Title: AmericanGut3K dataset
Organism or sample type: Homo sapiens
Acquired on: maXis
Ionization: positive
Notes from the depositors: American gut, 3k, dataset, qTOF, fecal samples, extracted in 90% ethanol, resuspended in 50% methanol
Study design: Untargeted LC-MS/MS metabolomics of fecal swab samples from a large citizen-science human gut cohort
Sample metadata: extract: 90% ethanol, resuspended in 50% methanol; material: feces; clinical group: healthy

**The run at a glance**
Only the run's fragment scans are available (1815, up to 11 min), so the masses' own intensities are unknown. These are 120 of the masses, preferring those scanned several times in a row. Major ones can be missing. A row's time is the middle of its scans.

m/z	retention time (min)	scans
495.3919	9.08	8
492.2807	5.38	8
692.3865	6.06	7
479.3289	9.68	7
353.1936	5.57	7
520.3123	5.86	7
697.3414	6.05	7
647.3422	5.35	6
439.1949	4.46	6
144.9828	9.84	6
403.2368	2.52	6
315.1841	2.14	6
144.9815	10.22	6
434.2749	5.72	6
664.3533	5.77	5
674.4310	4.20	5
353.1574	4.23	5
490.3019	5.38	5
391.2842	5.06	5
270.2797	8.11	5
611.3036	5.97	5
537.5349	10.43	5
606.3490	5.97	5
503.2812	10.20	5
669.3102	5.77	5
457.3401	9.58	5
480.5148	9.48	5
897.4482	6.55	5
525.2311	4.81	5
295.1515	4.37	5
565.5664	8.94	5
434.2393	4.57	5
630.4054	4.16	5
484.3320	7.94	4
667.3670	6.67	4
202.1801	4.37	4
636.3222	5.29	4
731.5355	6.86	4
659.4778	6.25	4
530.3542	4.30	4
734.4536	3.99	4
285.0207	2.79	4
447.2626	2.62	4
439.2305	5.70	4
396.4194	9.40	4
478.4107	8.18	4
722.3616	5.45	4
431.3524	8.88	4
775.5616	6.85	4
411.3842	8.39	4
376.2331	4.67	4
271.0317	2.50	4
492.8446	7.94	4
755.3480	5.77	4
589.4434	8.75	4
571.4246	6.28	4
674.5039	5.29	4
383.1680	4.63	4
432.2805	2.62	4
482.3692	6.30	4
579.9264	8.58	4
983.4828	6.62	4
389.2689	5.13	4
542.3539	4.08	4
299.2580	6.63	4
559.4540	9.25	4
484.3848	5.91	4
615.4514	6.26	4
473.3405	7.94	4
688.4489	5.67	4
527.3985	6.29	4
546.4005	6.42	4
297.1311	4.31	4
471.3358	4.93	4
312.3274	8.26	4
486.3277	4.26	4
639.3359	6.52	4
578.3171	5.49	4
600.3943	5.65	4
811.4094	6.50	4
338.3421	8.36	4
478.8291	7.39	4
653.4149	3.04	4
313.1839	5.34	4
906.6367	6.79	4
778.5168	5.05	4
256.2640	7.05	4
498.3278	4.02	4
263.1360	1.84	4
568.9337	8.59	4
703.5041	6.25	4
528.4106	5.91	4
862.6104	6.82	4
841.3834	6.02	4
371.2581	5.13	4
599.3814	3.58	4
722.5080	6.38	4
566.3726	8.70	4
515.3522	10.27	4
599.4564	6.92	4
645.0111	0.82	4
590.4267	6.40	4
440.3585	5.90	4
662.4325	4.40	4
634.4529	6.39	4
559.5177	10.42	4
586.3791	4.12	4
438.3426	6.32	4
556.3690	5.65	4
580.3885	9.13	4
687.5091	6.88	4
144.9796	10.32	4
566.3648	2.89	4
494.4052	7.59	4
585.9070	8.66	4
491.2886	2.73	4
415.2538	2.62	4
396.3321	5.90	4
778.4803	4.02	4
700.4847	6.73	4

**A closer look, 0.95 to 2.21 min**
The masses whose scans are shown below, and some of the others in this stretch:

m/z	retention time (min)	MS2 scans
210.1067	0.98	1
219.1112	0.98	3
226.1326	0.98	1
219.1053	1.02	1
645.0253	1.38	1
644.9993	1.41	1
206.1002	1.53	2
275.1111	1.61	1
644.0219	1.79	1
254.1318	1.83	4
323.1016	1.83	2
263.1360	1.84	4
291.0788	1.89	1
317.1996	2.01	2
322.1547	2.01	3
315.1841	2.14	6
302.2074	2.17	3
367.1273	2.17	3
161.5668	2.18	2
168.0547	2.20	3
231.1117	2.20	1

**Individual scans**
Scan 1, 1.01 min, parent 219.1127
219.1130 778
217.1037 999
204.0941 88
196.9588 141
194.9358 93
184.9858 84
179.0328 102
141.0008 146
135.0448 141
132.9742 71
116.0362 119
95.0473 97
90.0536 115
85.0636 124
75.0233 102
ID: Best ion formula, uncertain: C12H15N2O2+.

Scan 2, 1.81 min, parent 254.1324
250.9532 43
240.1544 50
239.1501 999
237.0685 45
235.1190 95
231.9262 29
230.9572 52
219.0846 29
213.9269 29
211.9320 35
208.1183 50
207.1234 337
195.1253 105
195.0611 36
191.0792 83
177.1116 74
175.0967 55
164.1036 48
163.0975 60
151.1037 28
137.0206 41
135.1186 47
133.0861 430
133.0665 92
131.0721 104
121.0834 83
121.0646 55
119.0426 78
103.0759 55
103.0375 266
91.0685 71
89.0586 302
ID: Fragments with one fitting formula: 89.0586 C4H9O2+. No formula scored well. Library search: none.

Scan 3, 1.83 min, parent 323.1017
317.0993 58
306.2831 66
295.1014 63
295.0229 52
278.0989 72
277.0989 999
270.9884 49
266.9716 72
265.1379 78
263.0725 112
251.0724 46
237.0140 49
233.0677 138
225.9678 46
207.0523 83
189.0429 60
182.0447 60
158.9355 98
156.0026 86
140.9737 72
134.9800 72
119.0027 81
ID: Best ion formula, uncertain: C18H15N2O4+. A better scan would help confirm this.

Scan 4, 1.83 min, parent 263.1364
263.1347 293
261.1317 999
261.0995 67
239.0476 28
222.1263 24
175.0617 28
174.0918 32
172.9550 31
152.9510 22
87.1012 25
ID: Best ion formula, uncertain: C12H20N2NaO3+. Another ion of the same compound would help confirm this.

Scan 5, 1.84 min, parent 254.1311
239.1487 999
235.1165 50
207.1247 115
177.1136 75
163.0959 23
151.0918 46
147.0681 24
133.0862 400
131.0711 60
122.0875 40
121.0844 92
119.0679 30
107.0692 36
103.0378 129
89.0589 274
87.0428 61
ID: No formula scored well. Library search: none.

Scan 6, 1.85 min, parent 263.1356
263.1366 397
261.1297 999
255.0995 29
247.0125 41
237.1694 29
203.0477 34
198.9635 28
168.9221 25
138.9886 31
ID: Best ion formula, uncertain: C12H20N2NaO3+. Another ion of the same compound would help confirm this.

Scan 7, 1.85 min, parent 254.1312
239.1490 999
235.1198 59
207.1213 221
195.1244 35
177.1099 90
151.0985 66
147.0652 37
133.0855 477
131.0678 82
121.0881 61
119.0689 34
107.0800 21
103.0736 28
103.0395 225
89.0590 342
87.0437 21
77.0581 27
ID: No formula scored well. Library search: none.

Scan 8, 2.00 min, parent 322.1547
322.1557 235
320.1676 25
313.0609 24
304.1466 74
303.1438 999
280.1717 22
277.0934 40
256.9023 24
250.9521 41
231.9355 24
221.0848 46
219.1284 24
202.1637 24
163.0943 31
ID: Best ion formula, uncertain: C19H20N3O2+. A better scan would help confirm this.

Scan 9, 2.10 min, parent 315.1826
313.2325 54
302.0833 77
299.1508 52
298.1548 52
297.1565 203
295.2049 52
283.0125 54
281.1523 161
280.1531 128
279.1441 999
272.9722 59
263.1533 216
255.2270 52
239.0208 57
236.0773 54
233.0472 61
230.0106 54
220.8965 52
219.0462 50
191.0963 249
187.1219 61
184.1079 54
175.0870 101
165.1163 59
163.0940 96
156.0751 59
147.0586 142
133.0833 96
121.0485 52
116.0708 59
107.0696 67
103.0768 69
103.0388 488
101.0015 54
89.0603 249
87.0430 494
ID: Fragments with one fitting formula: 116.0708 C5H10NO2+, 107.0696 C4H11O3+, 103.0388 C4H7O3+, 89.0603 C4H9O2+, 87.0430 C4H7O2+. No formula scored well. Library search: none.

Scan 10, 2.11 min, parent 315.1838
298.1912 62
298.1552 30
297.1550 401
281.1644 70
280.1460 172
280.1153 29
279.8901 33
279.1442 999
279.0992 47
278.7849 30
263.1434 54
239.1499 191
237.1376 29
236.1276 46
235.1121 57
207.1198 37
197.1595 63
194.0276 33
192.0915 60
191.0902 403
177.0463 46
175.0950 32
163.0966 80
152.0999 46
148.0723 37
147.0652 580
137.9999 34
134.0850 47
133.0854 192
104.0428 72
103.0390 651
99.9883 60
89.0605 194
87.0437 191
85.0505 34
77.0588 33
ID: Fragments with one fitting formula: 103.0390 C4H7O3+, 89.0605 C4H9O2+, 87.0437 C4H7O2+. No formula scored well. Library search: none.

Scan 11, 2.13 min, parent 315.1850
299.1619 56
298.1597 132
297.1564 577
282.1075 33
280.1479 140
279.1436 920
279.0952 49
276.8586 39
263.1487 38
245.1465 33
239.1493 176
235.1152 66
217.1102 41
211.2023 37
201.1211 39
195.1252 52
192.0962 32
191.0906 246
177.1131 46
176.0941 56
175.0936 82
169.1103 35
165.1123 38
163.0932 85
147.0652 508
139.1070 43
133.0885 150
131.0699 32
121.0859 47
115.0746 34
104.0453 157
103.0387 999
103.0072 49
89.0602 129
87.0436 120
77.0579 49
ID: Fragments with one fitting formula: 103.0387 C4H7O3+, 89.0602 C4H9O2+, 87.0436 C4H7O2+. No formula scored well. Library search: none.

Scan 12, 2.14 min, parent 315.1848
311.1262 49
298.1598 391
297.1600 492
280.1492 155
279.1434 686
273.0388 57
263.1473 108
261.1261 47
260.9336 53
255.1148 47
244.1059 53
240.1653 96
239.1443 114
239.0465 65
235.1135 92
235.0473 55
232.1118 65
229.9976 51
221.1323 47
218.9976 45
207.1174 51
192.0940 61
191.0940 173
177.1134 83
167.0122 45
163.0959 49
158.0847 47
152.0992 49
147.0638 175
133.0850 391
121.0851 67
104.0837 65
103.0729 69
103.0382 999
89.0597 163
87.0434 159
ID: Fragments with one fitting formula: 121.0851 C5H13O3+, 103.0382 C4H7O3+, 89.0597 C4H9O2+, 87.0434 C4H7O2+. No formula scored well. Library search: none.

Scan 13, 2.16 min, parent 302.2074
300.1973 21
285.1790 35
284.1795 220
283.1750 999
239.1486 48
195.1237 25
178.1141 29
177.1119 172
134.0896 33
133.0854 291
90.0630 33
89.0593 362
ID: Likely magnesium adduct ion: MgC16H31O2Na+.

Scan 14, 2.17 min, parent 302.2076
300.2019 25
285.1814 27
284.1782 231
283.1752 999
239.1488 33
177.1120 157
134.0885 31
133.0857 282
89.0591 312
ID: Likely magnesium adduct ion: MgC16H31O2Na+.

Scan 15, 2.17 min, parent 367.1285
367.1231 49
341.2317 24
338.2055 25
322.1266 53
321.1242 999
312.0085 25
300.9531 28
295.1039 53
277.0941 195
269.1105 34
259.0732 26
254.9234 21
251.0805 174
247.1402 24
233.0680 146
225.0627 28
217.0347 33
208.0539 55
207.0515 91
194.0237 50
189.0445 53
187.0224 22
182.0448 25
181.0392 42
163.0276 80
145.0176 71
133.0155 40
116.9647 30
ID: Ion C20H19N2O5+, likely [M+H]+ of C20H18N2O5; structure open. A better scan would help confirm this.
Fragment ions: 233.0680 = C12H11NO4+•; 251.0805 = C15H11N2O2+; 277.0941 = C14H15NO5+•; 321.1242 = C19H17N2O3+ (CH2O2 lost)

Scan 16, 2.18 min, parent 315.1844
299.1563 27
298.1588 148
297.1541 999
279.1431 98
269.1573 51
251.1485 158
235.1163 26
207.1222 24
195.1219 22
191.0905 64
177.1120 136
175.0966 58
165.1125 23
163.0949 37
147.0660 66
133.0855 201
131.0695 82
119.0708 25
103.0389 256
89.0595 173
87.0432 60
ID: Likely magnesium adduct ion: MgC15H31O3S+.

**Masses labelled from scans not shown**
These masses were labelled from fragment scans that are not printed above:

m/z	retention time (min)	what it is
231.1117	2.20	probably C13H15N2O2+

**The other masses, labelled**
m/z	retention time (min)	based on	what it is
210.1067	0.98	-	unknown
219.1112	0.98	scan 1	tentatively C12H15N2O2+
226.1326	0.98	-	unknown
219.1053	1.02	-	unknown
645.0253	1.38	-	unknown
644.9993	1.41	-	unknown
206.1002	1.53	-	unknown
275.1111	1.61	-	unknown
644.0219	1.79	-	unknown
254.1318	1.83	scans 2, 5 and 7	unknown
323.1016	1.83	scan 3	tentatively C18H15N2O4+
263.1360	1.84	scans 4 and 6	tentatively C12H20N2NaO3+
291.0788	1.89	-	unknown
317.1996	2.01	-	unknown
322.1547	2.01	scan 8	tentatively C19H20N3O2+
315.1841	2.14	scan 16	probably a magnesium adduct ion
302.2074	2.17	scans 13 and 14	probably a magnesium adduct ion
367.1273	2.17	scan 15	probably C20H18N2O5 [M+H]+
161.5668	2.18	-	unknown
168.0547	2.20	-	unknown